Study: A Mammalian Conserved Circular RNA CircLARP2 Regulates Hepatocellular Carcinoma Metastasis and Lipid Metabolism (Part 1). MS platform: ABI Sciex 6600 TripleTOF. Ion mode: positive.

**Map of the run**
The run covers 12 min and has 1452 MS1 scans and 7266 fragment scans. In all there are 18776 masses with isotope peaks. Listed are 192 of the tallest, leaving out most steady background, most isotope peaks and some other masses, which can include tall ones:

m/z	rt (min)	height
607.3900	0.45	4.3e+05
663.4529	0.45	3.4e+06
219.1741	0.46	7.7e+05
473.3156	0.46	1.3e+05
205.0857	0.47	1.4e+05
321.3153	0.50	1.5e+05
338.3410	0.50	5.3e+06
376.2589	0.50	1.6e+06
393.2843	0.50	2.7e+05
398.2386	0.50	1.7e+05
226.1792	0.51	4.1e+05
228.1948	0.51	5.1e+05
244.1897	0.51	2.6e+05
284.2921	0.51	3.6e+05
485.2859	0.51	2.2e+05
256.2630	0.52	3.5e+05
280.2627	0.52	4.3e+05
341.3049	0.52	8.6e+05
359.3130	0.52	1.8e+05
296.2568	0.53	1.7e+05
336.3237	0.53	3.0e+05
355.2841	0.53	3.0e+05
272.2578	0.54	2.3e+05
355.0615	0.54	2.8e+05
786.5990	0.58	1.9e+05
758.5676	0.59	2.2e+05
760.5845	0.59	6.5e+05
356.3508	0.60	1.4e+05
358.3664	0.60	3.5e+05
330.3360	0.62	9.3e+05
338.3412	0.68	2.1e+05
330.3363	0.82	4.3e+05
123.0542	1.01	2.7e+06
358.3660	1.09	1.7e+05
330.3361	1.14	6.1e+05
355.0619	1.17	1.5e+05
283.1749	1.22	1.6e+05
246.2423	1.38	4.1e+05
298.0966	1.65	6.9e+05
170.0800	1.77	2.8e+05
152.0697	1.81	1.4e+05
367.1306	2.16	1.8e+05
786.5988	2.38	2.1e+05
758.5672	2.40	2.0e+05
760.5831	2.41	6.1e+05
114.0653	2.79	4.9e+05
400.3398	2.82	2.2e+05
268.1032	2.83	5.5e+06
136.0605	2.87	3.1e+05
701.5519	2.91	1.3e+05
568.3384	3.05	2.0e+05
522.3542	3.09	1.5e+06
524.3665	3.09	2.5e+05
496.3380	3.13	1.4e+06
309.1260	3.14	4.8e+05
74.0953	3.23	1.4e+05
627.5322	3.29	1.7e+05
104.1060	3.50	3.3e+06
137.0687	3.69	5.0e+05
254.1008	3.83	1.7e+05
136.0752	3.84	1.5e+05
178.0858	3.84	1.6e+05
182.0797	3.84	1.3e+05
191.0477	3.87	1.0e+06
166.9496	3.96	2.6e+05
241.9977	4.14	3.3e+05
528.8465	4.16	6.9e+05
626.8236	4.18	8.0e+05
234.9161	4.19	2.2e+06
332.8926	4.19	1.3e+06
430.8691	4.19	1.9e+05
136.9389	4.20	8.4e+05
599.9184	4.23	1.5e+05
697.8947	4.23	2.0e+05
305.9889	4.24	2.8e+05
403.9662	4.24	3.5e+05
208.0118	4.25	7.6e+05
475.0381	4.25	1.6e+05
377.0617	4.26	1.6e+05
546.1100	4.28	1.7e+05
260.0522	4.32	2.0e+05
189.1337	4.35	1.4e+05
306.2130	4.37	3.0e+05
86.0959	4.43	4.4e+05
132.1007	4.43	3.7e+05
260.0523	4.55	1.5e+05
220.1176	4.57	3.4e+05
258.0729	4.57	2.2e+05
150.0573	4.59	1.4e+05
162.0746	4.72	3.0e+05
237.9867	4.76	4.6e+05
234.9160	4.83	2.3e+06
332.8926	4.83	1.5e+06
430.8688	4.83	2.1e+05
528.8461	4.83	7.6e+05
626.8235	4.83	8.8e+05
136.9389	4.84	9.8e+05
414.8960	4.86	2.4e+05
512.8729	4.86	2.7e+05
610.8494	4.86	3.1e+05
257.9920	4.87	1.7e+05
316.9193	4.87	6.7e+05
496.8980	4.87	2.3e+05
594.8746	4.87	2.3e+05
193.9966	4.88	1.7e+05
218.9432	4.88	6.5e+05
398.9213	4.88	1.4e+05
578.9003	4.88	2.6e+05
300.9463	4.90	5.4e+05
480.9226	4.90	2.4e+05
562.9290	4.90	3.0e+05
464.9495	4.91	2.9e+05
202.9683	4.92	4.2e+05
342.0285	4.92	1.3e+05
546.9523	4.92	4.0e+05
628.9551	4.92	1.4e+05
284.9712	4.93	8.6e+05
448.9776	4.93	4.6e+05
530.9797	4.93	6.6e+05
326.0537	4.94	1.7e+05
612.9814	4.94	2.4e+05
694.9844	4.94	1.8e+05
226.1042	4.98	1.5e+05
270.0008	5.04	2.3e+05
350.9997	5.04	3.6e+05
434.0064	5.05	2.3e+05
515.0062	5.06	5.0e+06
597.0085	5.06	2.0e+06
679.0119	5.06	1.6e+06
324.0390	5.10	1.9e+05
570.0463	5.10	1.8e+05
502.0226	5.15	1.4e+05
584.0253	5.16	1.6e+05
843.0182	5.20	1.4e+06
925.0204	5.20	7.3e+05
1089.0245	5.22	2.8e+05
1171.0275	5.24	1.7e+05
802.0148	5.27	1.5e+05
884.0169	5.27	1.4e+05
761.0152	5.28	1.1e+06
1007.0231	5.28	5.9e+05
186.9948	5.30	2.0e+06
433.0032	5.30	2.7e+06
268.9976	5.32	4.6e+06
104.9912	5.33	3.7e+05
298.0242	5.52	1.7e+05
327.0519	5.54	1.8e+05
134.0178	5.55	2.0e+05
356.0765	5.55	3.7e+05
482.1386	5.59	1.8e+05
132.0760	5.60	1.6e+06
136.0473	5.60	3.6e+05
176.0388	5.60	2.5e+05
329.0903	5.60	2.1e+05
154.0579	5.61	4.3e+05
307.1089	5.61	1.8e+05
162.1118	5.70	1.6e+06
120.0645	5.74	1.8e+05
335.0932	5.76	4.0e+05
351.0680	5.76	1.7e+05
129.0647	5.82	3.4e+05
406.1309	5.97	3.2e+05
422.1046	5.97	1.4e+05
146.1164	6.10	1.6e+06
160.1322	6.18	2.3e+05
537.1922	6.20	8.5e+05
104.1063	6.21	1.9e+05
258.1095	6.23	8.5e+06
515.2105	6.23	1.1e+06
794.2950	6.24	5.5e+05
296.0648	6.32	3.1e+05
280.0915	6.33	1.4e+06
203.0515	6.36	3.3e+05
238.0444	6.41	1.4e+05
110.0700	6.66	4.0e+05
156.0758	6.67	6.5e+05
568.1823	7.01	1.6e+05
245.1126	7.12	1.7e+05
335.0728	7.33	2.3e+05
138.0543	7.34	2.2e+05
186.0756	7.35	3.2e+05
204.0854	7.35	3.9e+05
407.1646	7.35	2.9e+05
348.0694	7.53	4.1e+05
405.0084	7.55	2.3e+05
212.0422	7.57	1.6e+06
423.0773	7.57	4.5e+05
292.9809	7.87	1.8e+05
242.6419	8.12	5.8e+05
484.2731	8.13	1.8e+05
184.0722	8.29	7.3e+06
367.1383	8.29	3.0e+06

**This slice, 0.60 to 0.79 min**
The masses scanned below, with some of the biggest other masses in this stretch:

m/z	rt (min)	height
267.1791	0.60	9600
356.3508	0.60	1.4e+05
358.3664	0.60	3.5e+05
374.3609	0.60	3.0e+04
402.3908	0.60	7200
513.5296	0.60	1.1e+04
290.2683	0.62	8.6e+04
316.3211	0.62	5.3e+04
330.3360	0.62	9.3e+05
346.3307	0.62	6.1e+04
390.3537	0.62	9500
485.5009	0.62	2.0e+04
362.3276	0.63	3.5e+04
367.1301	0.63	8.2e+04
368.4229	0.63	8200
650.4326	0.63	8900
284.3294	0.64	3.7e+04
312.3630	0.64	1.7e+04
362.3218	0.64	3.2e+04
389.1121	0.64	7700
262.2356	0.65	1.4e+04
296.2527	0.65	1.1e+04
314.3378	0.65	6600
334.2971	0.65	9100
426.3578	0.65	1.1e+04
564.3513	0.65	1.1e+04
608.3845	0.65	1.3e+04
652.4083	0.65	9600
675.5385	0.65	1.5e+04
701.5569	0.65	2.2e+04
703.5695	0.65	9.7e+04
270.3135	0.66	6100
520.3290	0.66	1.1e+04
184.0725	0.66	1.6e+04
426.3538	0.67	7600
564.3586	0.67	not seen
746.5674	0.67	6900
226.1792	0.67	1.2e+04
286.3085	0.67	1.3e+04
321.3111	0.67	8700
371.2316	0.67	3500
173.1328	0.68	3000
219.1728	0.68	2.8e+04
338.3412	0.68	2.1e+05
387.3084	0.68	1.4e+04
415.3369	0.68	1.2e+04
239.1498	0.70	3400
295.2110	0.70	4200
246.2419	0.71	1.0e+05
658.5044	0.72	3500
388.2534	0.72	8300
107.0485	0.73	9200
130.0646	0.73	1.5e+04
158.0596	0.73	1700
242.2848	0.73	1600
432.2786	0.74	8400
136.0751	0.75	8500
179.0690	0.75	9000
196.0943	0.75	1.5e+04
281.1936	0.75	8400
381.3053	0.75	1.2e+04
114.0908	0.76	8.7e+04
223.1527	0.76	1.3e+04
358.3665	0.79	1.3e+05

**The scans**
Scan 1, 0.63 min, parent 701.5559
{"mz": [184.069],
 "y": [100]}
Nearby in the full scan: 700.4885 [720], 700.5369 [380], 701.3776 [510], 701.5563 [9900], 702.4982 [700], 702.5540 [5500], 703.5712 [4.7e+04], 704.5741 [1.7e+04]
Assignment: The ion is C39H78N2O6P+.

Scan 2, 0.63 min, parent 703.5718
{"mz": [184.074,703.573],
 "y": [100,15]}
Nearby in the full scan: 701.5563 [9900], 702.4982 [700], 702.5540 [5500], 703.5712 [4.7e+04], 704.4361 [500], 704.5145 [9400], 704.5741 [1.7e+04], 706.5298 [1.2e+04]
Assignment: Probably SM 34:2;O2, C39H77N2O6P, as [M+H]+. What was isolated is the M+2 isotope of that ion. Estimated probability 0.75.

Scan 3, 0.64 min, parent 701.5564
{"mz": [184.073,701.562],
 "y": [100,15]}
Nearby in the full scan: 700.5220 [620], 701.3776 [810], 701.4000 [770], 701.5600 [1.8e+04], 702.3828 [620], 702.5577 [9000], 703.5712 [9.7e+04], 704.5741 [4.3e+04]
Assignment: [M+H]+ of SM 34:2;O2, C39H77N2O6P (rule-based lipid annotation).
Assigned peaks:
- 184.073: C5H15NO4P+
- 701.562: C39H78N2O6P+ precursor

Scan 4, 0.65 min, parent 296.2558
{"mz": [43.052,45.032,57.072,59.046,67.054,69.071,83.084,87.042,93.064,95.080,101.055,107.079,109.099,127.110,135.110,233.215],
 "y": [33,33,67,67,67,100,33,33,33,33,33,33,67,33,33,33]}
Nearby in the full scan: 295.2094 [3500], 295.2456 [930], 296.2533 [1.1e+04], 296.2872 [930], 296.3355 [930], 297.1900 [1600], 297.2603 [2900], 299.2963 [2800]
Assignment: The ion is C18H34NO2+. A better scan would help confirm this. Much of the strong signal is not assigned to this ion.

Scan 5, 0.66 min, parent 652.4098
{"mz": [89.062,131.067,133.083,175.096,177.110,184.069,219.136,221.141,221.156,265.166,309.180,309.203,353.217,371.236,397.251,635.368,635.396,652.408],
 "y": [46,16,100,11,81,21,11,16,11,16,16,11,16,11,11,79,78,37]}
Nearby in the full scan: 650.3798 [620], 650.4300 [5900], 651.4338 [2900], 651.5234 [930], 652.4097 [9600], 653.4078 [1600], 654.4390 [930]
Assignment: The ion is C28H62NO15+.

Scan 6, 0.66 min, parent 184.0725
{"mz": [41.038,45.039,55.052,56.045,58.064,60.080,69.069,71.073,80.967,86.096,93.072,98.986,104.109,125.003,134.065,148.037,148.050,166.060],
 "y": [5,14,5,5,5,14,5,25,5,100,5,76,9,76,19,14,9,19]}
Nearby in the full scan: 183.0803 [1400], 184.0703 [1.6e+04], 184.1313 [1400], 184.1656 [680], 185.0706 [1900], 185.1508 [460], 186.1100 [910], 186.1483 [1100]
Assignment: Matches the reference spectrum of Phosphocholine. Formula C5H14NO4P, ion [M+H]+, structure C[N+](C)(C)CCOP(=O)([O-])O.
Assigned peaks:
- 60.080: C3H10N+ protonated trimethylamine
- 86.096: C5H12N+ (loss of H3PO4)

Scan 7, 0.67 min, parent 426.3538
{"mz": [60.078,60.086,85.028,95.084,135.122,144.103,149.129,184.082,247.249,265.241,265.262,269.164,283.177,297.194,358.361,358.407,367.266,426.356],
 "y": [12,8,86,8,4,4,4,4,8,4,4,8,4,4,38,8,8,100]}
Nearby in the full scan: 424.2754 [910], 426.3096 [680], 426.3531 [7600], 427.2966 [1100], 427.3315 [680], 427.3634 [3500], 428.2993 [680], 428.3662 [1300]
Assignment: Best ion formula, uncertain: C23H49NNaO4+. Another ion of the same compound would help confirm this. Estimated probability 0.84.
Assigned peaks:
- 85.028: C4H5O2+
- 426.356: C23H49NNaO4+ precursor

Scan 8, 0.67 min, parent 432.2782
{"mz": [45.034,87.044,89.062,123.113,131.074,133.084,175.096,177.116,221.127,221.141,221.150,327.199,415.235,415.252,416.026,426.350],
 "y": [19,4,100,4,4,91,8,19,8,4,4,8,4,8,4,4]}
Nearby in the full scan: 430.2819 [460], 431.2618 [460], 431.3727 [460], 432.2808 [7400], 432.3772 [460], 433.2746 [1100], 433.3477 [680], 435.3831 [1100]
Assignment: The ion is C18H42NO10+. Estimated probability 1.00.
Assigned peaks:
- 45.034: C2H5O+
- 133.084: C6H13O3+
- 175.096: C8H15O4+
- 327.199: C14H31O8+ (loss of C4H11NO2)
- 415.252: C18H39O10+ (loss of NH3)

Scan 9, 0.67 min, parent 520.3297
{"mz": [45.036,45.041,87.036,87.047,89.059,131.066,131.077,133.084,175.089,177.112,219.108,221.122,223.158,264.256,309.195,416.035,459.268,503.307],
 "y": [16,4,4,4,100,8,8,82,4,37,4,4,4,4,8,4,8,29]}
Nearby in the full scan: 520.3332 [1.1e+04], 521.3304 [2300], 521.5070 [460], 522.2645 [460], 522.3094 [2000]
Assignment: Tentative: undecaethylene glycol (C22H46O12, [M+NH4]+), OCCOCCOCCOCCOCCOCCOCCOCCOCCOCCOCCO, or a close isomer.
Assigned peaks:
- 89.059: C4H9O2+
- 133.084: C6H13O3+
- 177.112: C8H17O4+
- 503.307: C22H47O12+ (loss of NH3)

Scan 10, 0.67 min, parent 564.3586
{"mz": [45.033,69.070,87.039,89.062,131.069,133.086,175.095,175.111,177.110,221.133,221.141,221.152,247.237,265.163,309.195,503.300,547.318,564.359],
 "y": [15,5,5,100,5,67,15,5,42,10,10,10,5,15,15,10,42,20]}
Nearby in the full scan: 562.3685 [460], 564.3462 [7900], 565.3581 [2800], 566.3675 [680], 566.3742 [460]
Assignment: The ion is C24H54NO13+. Estimated probability 0.93.
Assigned peaks:
- 45.033: C2H5O+
- 69.070: C5H9+
- 131.069: C6H11O3+
- 133.086: C6H13O3+
- 175.111: C12H15O+
- 177.110: C8H17O4+
- 221.133: C17H17+
- 221.152: C14H21O2+
- 265.163: C12H25O6+
- 564.359: C24H54NO13+ precursor

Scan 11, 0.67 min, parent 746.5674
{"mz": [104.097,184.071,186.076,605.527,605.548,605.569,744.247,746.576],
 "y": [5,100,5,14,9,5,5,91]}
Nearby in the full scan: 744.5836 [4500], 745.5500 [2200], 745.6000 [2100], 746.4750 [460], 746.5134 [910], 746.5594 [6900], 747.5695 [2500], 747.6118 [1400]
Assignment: The ion is C41H81NO8P+.

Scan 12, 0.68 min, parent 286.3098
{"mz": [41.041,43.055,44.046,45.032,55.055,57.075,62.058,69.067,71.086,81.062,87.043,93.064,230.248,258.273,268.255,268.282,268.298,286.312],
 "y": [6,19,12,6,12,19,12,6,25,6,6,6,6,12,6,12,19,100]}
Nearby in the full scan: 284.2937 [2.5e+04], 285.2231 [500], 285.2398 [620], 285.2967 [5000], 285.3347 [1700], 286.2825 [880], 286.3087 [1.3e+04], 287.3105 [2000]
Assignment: The ion is C18H40NO+.

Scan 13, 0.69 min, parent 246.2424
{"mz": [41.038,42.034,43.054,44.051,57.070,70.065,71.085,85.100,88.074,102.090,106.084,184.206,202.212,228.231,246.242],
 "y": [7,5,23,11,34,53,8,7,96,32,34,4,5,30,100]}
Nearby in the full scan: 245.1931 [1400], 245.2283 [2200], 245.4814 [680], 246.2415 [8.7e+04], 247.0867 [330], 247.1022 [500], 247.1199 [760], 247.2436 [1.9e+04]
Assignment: The ion is C14H32NO2+. Estimated probability 1.00.
Assigned peaks:
- 41.038: C3H5+
- 43.054: C3H7+
- 57.070: C4H9+ (loss of C10H23NO2)
- 71.085: C5H11+ (loss of C9H21NO2)
- 85.100: C6H13+ (loss of C8H19NO2)
- 228.231: C14H30NO+ (loss of H2O)
- 246.242: C14H32NO2+ precursor

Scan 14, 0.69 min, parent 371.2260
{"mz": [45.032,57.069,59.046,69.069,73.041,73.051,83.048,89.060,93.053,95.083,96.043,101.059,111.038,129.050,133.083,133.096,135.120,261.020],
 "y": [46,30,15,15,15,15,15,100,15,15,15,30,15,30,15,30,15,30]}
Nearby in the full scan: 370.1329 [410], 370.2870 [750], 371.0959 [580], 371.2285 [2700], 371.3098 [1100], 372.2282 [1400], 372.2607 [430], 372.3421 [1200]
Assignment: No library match. No formula scored well. Small ions: 133.096 C5H13N2O2+, 93.053 C3H9O3+, 89.060 C4H9O2+, 73.041 C2H5N2O+, 69.069 C5H9+, 57.069 C4H9+, 45.032 C2H5O+.

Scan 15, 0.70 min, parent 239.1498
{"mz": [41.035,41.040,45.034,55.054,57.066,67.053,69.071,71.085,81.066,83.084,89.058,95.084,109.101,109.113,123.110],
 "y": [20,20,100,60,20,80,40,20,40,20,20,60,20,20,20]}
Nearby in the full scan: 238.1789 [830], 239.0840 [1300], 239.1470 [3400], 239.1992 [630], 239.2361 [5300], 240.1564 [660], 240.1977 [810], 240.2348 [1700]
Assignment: Tentatively pentaethylene glycol, OCCOCCOCCOCCOCCO (C10H22O6, [M+H]+). A better scan would help confirm this. Estimated probability 0.70. The spectrum may be mixed.
Assigned peaks:
- 41.040: C3H5+
- 45.034: C2H5O+ (loss of C8H18O5)
- 55.054: C4H7+
- 69.071: C5H9+
- 71.085: C5H11+ (loss of C5H12O6)
- 95.084: C7H11+
- 109.101: C8H13+
Structure candidates for C10H22O6 [M+H]+, most likely first:
- pentaethylene glycol, OCCOCCOCCOCCOCCO 70%
- something else 30%

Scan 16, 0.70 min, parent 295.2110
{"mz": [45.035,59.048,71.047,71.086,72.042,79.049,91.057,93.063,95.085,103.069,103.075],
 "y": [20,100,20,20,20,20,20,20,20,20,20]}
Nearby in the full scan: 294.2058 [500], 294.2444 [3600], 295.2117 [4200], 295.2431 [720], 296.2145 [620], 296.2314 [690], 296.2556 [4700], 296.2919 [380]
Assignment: Best ion formula, uncertain: C14H31O6+. A better scan would help confirm this. Estimated probability 0.83.
Assigned peaks:
- 59.048: C3H7O+
- 71.086: C5H11+
- 95.085: C7H11+
- 103.075: C5H11O2+ (loss of C9H20O4)

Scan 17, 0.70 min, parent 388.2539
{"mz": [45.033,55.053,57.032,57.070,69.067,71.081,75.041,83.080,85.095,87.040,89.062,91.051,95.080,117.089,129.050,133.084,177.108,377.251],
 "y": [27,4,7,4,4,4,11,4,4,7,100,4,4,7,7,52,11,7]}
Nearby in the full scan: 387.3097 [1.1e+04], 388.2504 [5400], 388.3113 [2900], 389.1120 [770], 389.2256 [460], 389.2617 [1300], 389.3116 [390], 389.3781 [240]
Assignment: The ion is C16H38NO9+. A better scan would help confirm this. Much of the strong signal is not assigned to this ion.

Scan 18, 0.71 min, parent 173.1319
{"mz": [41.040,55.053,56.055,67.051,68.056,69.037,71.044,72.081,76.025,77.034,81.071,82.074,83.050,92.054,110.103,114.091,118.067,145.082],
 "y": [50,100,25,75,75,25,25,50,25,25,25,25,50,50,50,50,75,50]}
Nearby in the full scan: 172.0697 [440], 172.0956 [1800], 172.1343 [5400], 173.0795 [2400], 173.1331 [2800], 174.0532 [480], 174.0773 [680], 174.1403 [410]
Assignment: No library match. No formula scored well. Small ions: 81.071 C6H9+, 55.053 C4H7+, 41.040 C3H5+.

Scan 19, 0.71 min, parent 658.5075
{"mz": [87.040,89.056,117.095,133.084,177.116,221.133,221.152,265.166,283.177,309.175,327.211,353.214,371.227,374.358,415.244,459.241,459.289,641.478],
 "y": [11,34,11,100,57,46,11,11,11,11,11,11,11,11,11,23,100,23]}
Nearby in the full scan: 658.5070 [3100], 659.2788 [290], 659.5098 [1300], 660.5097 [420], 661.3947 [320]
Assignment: Best ion formula, uncertain: C33H72NO11+. Estimated probability 0.78.
Assigned peaks:
- 133.084: C6H13O3+
- 221.133: C17H17+
- 221.152: C14H21O2+
- 265.166: C12H25O6+
- 371.227: C16H35O9+
- 641.478: C33H69O11+ (loss of NH3)

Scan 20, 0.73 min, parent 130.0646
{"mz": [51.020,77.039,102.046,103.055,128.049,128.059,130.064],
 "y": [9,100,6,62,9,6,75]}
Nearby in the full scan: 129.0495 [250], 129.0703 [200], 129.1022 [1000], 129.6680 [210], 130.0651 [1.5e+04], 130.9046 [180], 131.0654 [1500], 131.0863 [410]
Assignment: The ion is C9H8N+. Estimated probability 1.00.
Assigned peaks:
- 77.039: C6H5+ (loss of C3H3N)
- 103.055: C8H7+ (loss of HCN)

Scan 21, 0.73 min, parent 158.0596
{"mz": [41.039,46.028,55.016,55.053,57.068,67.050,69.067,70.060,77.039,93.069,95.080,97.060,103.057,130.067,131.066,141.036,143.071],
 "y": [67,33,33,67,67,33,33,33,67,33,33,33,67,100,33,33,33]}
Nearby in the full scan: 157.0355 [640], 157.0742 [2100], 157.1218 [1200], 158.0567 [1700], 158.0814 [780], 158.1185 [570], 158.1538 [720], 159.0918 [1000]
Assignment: The ion is C10H8NO+. A better scan would help confirm this. The spectrum may be mixed.

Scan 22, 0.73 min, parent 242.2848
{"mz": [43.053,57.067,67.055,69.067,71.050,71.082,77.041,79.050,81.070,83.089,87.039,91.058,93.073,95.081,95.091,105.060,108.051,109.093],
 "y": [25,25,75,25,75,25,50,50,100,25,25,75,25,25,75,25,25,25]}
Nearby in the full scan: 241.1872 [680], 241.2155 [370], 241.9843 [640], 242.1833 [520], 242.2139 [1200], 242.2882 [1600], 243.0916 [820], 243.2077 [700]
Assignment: Best ion formula, uncertain: C16H36N+. A better scan would help confirm this. Much of the strong signal is not assigned to this ion.

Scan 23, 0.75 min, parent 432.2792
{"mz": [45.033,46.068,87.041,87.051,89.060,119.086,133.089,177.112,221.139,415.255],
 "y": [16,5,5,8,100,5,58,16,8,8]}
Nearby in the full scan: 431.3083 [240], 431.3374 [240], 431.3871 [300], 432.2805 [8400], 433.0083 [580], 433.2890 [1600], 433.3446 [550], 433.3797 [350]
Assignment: The ion is C18H42NO10+. Estimated probability 1.00. Likely class: Organooxygen compounds.
Assigned peaks:
- 45.033: C2H5O+
- 89.060: C4H9O2+
- 119.086: C9H11+
- 177.112: C8H17O4+
- 221.139: C10H21O5+
- 415.255: C18H39O10+ (loss of NH3)

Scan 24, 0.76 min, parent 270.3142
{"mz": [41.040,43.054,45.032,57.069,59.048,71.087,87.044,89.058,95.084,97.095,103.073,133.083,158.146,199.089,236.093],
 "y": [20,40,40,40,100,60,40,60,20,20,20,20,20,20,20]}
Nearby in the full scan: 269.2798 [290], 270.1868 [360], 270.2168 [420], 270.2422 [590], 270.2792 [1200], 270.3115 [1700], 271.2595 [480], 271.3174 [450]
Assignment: Best ion formula, uncertain: C18H40N+. A better scan would help confirm this. Much of the strong signal is not assigned to this ion. The spectrum may be mixed.

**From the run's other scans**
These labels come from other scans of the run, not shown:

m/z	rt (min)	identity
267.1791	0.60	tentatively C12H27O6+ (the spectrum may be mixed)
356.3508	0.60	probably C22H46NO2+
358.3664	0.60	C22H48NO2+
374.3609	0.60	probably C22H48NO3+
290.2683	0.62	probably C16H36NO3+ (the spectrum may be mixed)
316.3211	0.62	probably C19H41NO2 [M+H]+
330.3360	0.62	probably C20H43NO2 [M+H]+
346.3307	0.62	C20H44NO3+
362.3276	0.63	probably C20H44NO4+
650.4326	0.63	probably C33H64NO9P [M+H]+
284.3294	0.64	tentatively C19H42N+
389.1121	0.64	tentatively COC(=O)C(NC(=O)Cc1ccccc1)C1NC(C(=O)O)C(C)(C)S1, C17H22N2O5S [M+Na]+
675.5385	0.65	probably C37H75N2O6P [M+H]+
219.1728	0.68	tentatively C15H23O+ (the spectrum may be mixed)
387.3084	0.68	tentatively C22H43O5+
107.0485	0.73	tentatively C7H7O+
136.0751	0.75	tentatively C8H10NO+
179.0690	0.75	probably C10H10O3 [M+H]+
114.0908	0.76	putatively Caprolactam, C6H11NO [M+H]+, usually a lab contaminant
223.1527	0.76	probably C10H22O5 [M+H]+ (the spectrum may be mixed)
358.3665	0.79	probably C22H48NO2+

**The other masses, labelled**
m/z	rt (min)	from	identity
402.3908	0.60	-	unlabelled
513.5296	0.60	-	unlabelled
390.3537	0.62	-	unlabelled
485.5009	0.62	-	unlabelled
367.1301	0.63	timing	probably [M+H]+ of the molecule that gives 389.1121 (C17H22N2O5S)
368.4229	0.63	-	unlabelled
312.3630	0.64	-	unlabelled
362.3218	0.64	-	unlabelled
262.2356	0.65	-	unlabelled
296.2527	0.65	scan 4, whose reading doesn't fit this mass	unlabelled
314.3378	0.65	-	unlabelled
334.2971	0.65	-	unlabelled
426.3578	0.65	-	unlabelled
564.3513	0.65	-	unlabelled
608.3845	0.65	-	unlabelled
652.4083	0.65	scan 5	probably C28H62NO15+
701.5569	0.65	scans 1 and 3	SM 34:2;O2, C39H77N2O6P [M+H]+
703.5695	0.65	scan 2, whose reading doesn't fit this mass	unlabelled
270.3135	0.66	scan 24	tentatively C18H40N+ (the spectrum may be mixed)
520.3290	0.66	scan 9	tentatively undecaethylene glycol or an isomer, C22H46O12 [M+NH4]+, usually a lab contaminant
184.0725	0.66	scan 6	putatively Phosphocholine, C5H14NO4P [M+H]+
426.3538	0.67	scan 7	tentatively C23H49NNaO4+
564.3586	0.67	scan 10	C24H54NO13+ (not in the survey scan, so doubtful)
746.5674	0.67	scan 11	probably C41H81NO8P+
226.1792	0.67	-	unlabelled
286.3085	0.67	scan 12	probably C18H40NO+
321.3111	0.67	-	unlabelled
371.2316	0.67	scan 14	unlabelled
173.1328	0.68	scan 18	unlabelled
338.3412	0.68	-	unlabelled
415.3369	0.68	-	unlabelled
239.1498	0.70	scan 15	tentatively pentaethylene glycol, C10H22O6 [M+H]+ (the spectrum may be mixed), usually a lab contaminant
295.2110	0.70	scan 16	tentatively C14H31O6+
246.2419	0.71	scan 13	C14H32NO2+
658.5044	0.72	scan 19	tentatively C33H72NO11+
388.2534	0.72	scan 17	probably C16H38NO9+ (the spectrum may be mixed)
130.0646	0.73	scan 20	C9H8N+
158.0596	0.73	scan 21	probably C10H8NO+ (the spectrum may be mixed)
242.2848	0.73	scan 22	tentatively C16H36N+ (the spectrum may be mixed)
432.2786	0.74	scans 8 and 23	C18H42NO10+
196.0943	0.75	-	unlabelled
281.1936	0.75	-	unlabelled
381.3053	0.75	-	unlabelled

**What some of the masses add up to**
- At 0.64 min, 2 masses probably come from one molecule, tentatively COC(=O)C(NC(=O)Cc1ccccc1)C1NC(C(=O)O)C(C)(C)S1 (C17H22N2O5S): 389.1121 [M+Na]+ and 367.1301 [M+H]+.